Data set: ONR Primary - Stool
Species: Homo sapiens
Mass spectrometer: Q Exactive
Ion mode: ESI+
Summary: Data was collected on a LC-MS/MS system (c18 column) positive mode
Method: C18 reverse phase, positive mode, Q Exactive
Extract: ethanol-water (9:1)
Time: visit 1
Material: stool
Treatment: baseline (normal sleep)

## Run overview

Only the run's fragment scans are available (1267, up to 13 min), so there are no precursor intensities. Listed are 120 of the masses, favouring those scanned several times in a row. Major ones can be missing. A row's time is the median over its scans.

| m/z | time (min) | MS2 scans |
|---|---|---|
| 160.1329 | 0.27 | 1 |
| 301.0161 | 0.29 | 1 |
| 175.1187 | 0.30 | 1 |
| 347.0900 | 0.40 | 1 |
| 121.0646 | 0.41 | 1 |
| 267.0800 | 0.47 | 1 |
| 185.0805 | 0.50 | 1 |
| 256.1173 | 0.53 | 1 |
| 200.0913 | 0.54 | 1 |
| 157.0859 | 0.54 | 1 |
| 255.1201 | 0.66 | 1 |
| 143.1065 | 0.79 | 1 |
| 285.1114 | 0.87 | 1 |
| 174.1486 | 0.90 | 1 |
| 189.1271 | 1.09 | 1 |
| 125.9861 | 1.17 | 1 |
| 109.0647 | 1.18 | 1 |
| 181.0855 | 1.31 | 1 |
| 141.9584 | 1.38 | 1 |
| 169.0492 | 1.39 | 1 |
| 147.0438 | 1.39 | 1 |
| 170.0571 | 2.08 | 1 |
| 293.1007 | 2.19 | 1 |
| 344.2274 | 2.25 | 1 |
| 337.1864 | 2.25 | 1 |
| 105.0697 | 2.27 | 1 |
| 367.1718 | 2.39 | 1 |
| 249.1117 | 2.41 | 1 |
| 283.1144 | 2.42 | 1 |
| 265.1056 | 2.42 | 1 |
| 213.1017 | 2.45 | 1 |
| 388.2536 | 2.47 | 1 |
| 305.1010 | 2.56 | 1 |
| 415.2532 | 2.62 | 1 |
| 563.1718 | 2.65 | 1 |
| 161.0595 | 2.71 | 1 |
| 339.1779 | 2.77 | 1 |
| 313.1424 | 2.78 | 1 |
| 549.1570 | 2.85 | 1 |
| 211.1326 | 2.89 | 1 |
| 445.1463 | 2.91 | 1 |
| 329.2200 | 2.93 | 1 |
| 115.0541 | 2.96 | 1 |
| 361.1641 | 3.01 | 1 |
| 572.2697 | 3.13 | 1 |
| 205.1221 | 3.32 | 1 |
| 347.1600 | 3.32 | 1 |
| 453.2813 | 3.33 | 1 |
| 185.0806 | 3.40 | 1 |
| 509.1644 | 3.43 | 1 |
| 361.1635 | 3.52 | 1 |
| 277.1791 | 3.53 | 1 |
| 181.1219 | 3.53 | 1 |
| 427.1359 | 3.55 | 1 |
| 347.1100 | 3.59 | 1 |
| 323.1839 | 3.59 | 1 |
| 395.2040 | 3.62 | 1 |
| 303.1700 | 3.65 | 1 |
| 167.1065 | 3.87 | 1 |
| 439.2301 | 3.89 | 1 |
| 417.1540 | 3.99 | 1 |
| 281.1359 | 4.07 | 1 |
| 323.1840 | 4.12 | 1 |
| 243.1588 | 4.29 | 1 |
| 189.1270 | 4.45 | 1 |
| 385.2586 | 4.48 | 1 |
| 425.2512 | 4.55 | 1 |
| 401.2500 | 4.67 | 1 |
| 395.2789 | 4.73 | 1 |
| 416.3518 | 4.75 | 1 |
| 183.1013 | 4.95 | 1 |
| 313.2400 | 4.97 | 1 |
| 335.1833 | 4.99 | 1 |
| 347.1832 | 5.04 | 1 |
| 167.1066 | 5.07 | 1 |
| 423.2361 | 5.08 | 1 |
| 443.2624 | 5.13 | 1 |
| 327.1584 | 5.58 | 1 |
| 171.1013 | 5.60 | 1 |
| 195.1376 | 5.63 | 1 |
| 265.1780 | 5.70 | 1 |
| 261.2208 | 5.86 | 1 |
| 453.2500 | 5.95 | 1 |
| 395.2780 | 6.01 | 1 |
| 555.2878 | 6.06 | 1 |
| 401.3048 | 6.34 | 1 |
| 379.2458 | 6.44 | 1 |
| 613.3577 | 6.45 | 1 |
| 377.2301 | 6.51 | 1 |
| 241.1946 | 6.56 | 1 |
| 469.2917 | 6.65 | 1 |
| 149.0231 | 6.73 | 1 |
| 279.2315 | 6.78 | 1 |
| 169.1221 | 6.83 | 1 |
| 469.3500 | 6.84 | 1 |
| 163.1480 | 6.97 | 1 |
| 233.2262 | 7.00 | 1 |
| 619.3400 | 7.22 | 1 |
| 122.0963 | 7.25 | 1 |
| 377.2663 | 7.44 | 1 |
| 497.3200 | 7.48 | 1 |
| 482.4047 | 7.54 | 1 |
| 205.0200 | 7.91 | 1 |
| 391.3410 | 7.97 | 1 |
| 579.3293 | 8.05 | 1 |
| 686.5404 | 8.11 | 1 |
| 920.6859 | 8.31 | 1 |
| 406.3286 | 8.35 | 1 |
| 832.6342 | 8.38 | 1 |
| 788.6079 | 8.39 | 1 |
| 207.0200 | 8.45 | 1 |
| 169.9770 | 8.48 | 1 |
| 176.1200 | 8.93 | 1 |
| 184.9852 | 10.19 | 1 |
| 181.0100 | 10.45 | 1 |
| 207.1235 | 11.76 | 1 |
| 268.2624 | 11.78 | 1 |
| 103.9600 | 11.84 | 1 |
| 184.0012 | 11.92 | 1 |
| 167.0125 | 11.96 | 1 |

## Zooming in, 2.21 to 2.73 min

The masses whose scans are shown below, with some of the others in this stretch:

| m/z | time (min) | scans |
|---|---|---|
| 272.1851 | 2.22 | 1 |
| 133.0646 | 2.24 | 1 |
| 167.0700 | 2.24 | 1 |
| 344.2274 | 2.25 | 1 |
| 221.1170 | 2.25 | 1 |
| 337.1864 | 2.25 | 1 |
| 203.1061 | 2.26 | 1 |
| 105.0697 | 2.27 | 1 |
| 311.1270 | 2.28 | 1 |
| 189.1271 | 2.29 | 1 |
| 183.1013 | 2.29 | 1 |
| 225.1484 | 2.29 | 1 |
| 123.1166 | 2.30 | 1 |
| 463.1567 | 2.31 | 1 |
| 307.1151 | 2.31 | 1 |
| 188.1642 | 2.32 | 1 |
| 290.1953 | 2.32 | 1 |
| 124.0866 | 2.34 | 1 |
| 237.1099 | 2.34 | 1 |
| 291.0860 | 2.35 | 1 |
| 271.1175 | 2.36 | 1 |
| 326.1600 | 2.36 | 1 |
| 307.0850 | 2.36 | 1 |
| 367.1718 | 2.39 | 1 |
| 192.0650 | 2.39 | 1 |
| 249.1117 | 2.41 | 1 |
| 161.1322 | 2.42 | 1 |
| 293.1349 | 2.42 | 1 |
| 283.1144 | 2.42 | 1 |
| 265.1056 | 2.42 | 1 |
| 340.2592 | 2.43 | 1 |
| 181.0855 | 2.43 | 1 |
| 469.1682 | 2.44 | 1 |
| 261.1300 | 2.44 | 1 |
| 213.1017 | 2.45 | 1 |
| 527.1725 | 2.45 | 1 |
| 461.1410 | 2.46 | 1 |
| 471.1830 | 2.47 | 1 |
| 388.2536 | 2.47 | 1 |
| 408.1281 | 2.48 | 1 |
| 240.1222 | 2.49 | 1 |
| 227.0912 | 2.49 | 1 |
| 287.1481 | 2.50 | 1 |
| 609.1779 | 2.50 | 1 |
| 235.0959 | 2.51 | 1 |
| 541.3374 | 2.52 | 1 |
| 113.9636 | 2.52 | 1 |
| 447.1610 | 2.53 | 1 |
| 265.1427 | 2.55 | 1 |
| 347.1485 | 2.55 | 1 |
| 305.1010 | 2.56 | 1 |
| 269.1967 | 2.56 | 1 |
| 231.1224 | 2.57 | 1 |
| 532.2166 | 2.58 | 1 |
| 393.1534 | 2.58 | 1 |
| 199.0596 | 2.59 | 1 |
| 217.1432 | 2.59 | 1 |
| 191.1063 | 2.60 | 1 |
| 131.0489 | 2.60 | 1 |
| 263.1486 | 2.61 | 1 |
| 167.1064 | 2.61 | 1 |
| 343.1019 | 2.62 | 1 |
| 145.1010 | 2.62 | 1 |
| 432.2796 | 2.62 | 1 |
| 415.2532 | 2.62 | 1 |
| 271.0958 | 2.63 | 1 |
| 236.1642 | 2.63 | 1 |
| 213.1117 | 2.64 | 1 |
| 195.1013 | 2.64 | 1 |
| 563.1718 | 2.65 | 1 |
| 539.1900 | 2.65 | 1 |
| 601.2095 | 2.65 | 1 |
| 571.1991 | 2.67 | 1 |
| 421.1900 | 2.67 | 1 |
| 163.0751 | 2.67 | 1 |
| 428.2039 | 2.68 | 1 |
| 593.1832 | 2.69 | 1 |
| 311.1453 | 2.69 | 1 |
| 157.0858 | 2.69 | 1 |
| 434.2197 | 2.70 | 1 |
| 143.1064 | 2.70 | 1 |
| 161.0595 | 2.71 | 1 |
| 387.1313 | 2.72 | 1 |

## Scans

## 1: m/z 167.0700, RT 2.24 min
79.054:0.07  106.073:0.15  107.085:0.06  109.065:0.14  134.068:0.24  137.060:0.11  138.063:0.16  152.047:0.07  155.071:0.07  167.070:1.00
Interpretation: Mass differences fit CH2O to 137.060. Likely formula C9H10O3 ([M+H]+, ion C9H11O3+).
Candidates for C9H10O3 [M+H]+, with the chance of each: 2,4-Dimethoxybenzaldehyde, COc1ccc(C=O)c(OC)c1: 8%; 2,6-dimethoxybenzaldehyde, COc1cccc(OC)c1C=O: 4%; something else: 88%

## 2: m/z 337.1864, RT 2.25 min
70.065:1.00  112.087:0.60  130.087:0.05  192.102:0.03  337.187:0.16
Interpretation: Likely formula C16H24N4O4 ([M+H]+, ion C16H25N4O4+). A better scan would help confirm this.

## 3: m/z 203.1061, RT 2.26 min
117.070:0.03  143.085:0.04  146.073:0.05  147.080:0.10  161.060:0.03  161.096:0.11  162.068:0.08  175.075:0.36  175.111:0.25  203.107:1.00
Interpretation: The ion is C13H15O2+.

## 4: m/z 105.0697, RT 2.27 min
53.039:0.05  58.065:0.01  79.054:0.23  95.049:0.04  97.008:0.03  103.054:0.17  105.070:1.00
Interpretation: The ion is C8H9+.

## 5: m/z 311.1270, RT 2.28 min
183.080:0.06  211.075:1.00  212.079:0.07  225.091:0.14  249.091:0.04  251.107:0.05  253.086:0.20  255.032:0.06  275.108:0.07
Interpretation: The ion is C19H19O4+.

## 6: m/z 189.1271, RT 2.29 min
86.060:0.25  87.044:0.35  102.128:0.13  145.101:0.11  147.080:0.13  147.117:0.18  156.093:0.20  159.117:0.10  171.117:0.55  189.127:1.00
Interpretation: Assigned ions: 171.117 C13H15+, 159.117 C12H15+, 147.117 C11H15+, 147.080 C10H11O+, 145.101 C11H13+. The ion is C13H17O+.

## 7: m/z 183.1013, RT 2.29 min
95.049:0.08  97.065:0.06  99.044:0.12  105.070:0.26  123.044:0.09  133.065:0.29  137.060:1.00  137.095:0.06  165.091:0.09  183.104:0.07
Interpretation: The ion is C10H15O3+.

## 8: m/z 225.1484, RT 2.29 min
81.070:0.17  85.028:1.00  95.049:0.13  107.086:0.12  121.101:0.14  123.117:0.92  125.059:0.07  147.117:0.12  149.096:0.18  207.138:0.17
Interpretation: The ion is C13H21O3+.

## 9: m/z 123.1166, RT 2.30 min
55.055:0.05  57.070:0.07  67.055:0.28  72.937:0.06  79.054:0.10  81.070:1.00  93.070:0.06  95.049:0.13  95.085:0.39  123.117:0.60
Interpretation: The ion is C9H15+.

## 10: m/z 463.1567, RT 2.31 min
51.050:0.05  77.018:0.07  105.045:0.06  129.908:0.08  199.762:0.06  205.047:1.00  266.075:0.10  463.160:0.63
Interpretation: Best ion formula, uncertain: C21H28NaO10+.

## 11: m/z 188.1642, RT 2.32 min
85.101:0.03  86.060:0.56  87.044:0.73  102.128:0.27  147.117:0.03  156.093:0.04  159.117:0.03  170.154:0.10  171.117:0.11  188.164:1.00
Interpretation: Fragment formulas: 87.044 C4H7O2+, 86.060 C4H8NO+. Likely formula C10H21NO2 ([M+H]+, ion C10H22NO2+). Class: Carboxylic acids and derivatives.
Candidates for C10H21NO2 [M+H]+, with the chance of each: 4-(hexylamino)butanoic acid, CCCCCCNCCCC(=O)O: 48%; something else: 52%

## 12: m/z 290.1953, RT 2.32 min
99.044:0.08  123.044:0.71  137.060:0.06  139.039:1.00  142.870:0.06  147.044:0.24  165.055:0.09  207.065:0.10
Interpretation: Best ion formula, uncertain: C14H28NO5+. A better scan would help confirm this.

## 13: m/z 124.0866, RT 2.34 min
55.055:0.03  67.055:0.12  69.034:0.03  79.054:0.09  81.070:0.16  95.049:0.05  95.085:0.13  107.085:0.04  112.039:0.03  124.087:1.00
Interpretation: Likely formula C6H9N3 ([M+H]+, ion C6H10N3+).

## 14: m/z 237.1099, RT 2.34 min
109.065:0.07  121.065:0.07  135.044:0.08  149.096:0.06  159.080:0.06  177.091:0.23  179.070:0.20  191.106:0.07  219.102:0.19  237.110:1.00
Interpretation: Best ion formula, uncertain: C11H18NaO4+. Another ion of the same compound would help confirm this.

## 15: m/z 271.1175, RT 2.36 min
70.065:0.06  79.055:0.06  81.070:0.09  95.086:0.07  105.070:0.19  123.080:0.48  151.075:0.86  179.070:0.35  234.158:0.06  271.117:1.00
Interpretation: Low-mass fragments fit 151.075 C9H11O2+, 123.080 C8H11O+, 105.070 C8H9+, 95.086 C7H11+, 81.070 C6H9+. Formula candidates: C13H19O6+ 0.85. The first would be C13H18O6 as [M+H]+.

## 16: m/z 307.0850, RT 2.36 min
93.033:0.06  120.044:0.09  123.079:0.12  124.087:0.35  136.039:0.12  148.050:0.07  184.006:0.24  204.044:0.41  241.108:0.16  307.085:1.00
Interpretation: [M+H]+ of C13H14N4O3S, probably Cc1cc(C)nc(NS(=O)(=O)c2ccc(NC=O)cc2)n1. Class: Benzene and substituted derivatives.
Candidates for C13H14N4O3S [M+H]+, with the chance of each: Cc1cc(C)nc(NS(=O)(=O)c2ccc(NC=O)cc2)n1: 73%; something else: 27%

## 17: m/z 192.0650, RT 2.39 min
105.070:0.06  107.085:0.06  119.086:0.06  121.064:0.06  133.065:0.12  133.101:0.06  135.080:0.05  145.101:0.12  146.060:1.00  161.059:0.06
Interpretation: Likely formula C10H9NO3 ([M+H]+, ion C10H10NO3+).
Candidates for C10H9NO3 [M+H]+, with the chance of each: 5-hydroxyindole-3-acetic acid, O=C(O)Cc1c[nH]c2ccc(O)cc12: 21%; (2-oxo-2,3-dihydro-1H-indol-3-yl)acetic acid, O=C(O)CC1C(O)=Nc2ccccc21: 4%; something else: 75%

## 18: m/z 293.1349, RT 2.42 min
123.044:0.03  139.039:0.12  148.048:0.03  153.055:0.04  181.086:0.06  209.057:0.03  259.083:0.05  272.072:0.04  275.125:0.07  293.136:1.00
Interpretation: Mass differences fit H2O to 275.125. Best ion formula, uncertain: C14H22NaO5+. A better scan would help confirm this.

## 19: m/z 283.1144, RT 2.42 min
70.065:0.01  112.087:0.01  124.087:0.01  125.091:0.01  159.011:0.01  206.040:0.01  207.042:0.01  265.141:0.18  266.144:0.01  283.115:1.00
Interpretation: Best ion formula, uncertain: C12H20NaO6+. A better scan would help confirm this.

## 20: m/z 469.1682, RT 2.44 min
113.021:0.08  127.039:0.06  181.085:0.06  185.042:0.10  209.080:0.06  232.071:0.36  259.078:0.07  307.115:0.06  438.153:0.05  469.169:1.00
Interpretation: Mass differences fit C6H10O5 to 307.115. Tentatively COc1cc(C=CCO)cc(OC)c1OC(CO)COC1OC(CO)C(O)C(O)C1O or a related isomer (C20H30O11, [M+Na]+).

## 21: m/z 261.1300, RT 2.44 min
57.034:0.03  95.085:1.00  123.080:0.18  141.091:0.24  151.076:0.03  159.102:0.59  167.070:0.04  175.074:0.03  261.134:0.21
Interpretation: Best ion formula, uncertain: C12H21O6+.
Candidates for C12H20O6 [M+H]+, with the chance of each: CC(=O)OC1C(C)(CO)OC(C)C1(C)OC(C)=O: 5%; CC(=O)OCC1OC(C)C(OC(C)=O)C(O)C1C: 4%; 4,7-diacetyloxy-3-methylheptanoic acid, CC(=O)OCCCC(OC(C)=O)C(C)CC(=O)O: 4%; something else: 87%

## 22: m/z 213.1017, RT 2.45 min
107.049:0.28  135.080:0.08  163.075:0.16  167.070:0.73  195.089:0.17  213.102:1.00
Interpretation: Fragments: 135.080 C9H11O+, 107.049 C7H7O+. Best ion formula, uncertain: C13H13N2O+.

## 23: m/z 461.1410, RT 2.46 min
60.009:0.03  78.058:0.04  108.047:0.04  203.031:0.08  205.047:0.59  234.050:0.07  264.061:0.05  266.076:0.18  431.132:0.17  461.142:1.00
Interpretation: Mass differences fit CH2O to 431.132. Likely formula C21H26O10 ([M+Na]+, ion C21H26NaO10+).
Candidates for C21H26O10 [M+Na]+, with the chance of each: COc1cc(C(O)C(CO)Oc2c(OC)cc(C(=O)C(O)CO)cc2OC)ccc1O (in silico): 16%; something else: 84%

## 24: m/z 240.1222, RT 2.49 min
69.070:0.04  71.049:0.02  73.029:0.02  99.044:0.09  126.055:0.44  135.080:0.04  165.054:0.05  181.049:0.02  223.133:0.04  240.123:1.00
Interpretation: Fragment formulas: 165.054 C9H9O3+, 135.080 C9H11O+, 126.055 C6H8NO2+, 99.044 C5H7O2+, 71.049 C4H7O+, 69.070 C5H9+. Likely formula C12H17NO4 ([M+H]+, ion C12H18NO4+).
Candidates for C12H17NO4 [M+H]+, with the chance of each: 6-(3-hydroxy-2-methyl-4-oxo-1-pyridinyl)hexanoic acid, Cc1c(O)c(=O)ccn1CCCCCC(=O)O: 18%; 6-(4-hydroxy-2-methyl-6-oxo-1-pyridinyl)hexanoic acid, Cc1cc(O)cc(=O)n1CCCCCC(=O)O: 3%; something else: 79%

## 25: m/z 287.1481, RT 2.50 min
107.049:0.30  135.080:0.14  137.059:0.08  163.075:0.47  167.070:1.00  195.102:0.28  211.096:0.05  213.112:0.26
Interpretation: Peaks explained: 167.070 C9H11O3+, 107.049 C7H7O+. [M+H]+ of C14H22O6; best candidate, uncertain: COc1cc(CCCO)cc(OC)c1OC(CO)CO. Class: Benzene and substituted derivatives.
Candidates for C14H22O6 [M+H]+, with the chance of each: COc1cc(CCCO)cc(OC)c1OC(CO)CO: 67%; something else: 33%

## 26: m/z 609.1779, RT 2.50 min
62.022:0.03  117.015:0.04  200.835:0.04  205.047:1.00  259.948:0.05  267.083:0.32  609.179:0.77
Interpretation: Best ion formula, uncertain: C26H34NaO15+.

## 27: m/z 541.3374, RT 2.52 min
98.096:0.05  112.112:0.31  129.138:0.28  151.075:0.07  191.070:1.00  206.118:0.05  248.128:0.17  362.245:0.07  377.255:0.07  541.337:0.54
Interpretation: Peaks explained: 191.070 C11H11O3+, 112.112 C7H14N+. Likely formula C30H44N4O5 ([M+H]+, ion C30H45N4O5+).

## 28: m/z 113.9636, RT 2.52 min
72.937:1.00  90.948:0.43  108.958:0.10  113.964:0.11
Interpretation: Likely iron adduct ion: FeC2H4NO+.

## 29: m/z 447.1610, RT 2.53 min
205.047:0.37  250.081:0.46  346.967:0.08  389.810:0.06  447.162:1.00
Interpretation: Best ion formula, uncertain: C21H28NaO9+.

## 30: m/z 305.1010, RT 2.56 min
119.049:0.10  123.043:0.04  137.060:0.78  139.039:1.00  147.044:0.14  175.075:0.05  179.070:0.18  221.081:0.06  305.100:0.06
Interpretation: [M+H]+ of C16H16O6; best candidate, uncertain: Symplocosidin, COc1cc(C2Oc3cc(O)cc(O)c3CC2O)ccc1O. Class: Flavonoids.
Candidates for C16H16O6 [M+H]+, with the chance of each: Symplocosidin, COc1cc(C2Oc3cc(O)cc(O)c3CC2O)ccc1O: 58%; 4'-O-Methylcatechin, COc1ccc(C2Oc3cc(O)cc(O)c3CC2O)cc1O: 10%; something else: 32%

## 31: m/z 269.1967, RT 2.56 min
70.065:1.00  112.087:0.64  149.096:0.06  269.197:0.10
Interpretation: Best ion formula, uncertain: C13H25N4O2+.

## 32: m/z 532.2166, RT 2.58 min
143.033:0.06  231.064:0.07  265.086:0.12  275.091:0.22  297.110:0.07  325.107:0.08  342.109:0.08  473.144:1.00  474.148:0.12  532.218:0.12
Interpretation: Mass differences fit C3H9N to 473.144.

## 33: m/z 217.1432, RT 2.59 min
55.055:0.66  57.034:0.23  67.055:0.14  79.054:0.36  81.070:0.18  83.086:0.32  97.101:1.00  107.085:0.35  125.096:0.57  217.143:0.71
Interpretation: Peaks explained: 125.096 C8H13O+, 97.101 C7H13+, 55.055 C4H7+. A weak lead: MG 8:0;O, C11H22O5, [M+H-H2O]+.

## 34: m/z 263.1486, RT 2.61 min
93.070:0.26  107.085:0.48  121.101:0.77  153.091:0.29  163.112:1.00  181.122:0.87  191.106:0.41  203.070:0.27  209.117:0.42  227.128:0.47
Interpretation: Assigned ions: 181.122 C11H17O2+, 163.112 C11H15O+. Likely formula C12H22O6 ([M+H]+, ion C12H23O6+).

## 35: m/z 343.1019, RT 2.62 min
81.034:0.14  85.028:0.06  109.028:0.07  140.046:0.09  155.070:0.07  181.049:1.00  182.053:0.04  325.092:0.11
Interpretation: Mass differences fit H2O to 325.092, C6H10O5 to 181.049. Fragments: 325.092 C15H17O8+, 181.049 C9H9O4+, 155.070 C8H11O3+, 109.028 C6H5O2+, 85.028 C4H5O2+, 81.034 C5H5O+. Tentatively COc1cc(C(=O)OCC2OC(O)C(O)C(O)C2O)cc(OC)c1O or a related isomer (C15H20O10, [M+H-H2O]+). Class: Tannins.

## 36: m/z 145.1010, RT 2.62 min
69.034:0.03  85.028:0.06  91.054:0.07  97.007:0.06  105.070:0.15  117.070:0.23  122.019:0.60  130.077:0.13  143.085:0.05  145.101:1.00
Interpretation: Mass differences fit C2H4 to 117.070. Fragment formulas: 117.070 C9H9+, 105.070 C8H9+. The ion is C11H13+.

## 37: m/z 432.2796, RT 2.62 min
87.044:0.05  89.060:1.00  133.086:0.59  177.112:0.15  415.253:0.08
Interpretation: Peaks explained: 133.086 C6H13O3+, 89.060 C4H9O2+. [M+NH4]+ of C18H38O10, probably Nonaethylene glycol, OCCOCCOCCOCCOCCOCCOCCOCCOCCO. Class: Organooxygen compounds.
Candidates for C18H38O10 [M+NH4]+, with the chance of each: Nonaethylene glycol, OCCOCCOCCOCCOCCOCCOCCOCCOCCO: 88%; something else: 12%

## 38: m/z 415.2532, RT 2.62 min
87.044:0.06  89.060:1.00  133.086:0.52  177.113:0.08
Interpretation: Elutes with scan 37, and together they fit one molecule, C18H38O10, as [M+NH4]+ there and [M+H]+ here. Best structure, with high confidence: Nonaethylene glycol, OCCOCCOCCOCCOCCOCCOCCOCCOCCO (C18H38O10, [M+H]+). Class: Organooxygen compounds.
Candidates for C18H38O10 [M+H]+, with the chance of each: Nonaethylene glycol, OCCOCCOCCOCCOCCOCCOCCOCCOCCO: 92%; something else: 8%

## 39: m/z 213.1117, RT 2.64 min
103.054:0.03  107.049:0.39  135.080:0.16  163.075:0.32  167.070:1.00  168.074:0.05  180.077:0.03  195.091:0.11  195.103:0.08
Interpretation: Mass differences fit C2H6O to 167.070. Fragment formulas: 167.070 C9H11O3+, 163.075 C10H11O2+, 135.080 C9H11O+, 107.049 C7H7O+. [M+H]+ of C11H16O4; best candidate, uncertain: 4-(3-hydroxypropyl)-2,6-dimethoxyphenol, COc1cc(CCCO)cc(OC)c1O. Class: Phenols.
Candidates for C11H16O4 [M+H]+, with the chance of each: 4-(3-hydroxypropyl)-2,6-dimethoxyphenol, COc1cc(CCCO)cc(OC)c1O: 69%; something else: 31%

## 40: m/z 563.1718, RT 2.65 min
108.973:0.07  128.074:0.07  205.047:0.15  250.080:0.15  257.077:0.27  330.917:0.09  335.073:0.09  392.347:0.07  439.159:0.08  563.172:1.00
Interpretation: Assigned ions: 335.073 C14H16NaO8+, 205.047 C9H10NaO4+. Best ion formula, uncertain: C25H32NaO13+.

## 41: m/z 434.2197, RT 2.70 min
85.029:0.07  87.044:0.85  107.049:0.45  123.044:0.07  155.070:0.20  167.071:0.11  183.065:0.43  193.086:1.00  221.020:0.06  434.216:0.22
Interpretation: Low-mass fragments fit 167.071 C9H11O3+, 155.070 C8H11O3+, 107.049 C7H7O+, 87.044 C4H7O2+, 85.029 C4H5O2+.

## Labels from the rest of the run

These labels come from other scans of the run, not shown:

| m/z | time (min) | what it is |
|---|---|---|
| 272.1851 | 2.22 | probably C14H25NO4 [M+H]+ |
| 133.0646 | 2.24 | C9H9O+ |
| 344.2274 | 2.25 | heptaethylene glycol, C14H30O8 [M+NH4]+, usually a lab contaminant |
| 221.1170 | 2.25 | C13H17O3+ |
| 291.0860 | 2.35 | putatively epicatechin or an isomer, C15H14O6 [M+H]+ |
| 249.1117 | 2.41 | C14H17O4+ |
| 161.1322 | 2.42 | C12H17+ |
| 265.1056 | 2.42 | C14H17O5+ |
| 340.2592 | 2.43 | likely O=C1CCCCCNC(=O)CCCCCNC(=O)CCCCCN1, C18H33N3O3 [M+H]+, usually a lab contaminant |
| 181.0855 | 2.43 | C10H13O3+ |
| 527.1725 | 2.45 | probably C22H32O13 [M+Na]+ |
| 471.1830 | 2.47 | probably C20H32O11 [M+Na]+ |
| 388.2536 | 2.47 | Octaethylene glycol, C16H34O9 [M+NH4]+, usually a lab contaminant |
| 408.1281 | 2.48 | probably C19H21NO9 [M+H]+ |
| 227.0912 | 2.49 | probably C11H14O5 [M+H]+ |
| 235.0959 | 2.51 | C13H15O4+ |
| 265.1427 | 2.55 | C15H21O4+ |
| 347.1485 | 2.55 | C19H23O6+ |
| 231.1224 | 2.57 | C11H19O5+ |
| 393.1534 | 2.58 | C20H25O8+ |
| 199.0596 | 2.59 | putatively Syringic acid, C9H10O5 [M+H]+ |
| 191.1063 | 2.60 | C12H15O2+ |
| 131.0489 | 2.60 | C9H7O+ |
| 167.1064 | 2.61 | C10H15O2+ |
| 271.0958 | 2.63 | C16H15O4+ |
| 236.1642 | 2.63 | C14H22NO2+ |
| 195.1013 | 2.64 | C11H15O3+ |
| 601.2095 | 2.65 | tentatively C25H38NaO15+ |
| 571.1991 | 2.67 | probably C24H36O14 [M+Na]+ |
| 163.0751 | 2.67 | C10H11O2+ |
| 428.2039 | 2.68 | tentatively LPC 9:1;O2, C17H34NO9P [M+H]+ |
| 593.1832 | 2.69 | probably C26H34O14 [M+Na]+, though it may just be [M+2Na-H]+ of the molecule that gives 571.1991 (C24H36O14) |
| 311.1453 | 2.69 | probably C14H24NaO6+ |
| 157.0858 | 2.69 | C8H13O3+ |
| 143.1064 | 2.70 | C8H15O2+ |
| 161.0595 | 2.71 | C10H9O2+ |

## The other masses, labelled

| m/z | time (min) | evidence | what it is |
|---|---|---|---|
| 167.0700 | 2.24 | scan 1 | probably C9H10O3 [M+H]+ |
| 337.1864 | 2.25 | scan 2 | probably C16H24N4O4 [M+H]+ |
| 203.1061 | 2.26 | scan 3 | C13H15O2+ |
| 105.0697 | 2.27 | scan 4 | C8H9+ |
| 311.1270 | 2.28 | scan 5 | C19H19O4+ |
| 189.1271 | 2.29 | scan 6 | C13H17O+ |
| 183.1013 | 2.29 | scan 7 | C10H15O3+ |
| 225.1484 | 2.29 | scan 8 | C13H21O3+ |
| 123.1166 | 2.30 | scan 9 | C9H15+ |
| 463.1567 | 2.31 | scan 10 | tentatively C21H28NaO10+ |
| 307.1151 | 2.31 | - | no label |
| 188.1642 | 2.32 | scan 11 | probably C10H21NO2 [M+H]+ |
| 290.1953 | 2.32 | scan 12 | tentatively C14H28NO5+ |
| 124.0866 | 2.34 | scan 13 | probably C6H9N3 [M+H]+ |
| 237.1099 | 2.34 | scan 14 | tentatively C11H18NaO4+ |
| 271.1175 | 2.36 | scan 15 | no label |
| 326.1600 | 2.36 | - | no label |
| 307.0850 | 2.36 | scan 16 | likely Cc1cc(C)nc(NS(=O)(=O)c2ccc(NC=O)cc2)n1, C13H14N4O3S [M+H]+ |
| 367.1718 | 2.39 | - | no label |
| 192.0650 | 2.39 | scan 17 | probably C10H9NO3 [M+H]+ |
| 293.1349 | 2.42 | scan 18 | tentatively C14H22NaO5+ |
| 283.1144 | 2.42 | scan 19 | tentatively C12H20NaO6+ |
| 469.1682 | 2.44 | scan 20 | tentatively COc1cc(C=CCO)cc(OC)c1OC(CO)COC1OC(CO)C(O)C(O)C1O or an isomer, C20H30O11 [M+Na]+ |
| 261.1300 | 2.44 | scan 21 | tentatively C12H21O6+ |
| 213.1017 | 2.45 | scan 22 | tentatively C13H13N2O+ |
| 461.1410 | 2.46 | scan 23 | probably C21H26O10 [M+Na]+ |
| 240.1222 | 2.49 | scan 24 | probably C12H17NO4 [M+H]+ |
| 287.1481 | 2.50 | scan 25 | tentatively COc1cc(CCCO)cc(OC)c1OC(CO)CO, C14H22O6 [M+H]+ |
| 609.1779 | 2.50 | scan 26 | tentatively C26H34NaO15+ |
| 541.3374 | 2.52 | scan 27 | probably C30H44N4O5 [M+H]+ |
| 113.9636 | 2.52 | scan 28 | probably an iron adduct ion |
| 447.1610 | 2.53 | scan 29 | tentatively C21H28NaO9+ |
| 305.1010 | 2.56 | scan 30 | tentatively Symplocosidin, C16H16O6 [M+H]+ |
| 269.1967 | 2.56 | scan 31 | tentatively C13H25N4O2+ |
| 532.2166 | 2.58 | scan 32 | no label |
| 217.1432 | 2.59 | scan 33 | tentatively MG 8:0;O, C11H22O5 [M+H-H2O]+ |
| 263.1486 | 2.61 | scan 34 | probably C12H22O6 [M+H]+ |
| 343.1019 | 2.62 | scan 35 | tentatively COc1cc(C(=O)OCC2OC(O)C(O)C(O)C2O)cc(OC)c1O or an isomer, C15H20O10 [M+H-H2O]+ |
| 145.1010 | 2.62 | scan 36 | probably C11H13+ |
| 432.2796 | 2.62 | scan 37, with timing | probably [M+NH4]+ of the molecule that gives 415.2532 (Nonaethylene glycol), usually a lab contaminant |
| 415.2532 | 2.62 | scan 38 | Nonaethylene glycol, C18H38O10 [M+H]+, usually a lab contaminant |
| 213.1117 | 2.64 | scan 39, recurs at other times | tentatively 4-(3-hydroxypropyl)-2,6-dimethoxyphenol, C11H16O4 [M+H]+ (perhaps background, or a peak's tail) |
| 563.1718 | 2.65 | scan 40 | tentatively C25H32NaO13+ |
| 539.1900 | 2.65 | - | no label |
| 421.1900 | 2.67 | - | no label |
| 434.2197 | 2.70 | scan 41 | no label |
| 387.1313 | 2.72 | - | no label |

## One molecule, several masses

- At 2.62 min, 2 masses probably come from one molecule, Nonaethylene glycol (C18H38O10), usually a lab contaminant: 415.2532 [M+H]+ and 432.2796 [M+NH4]+.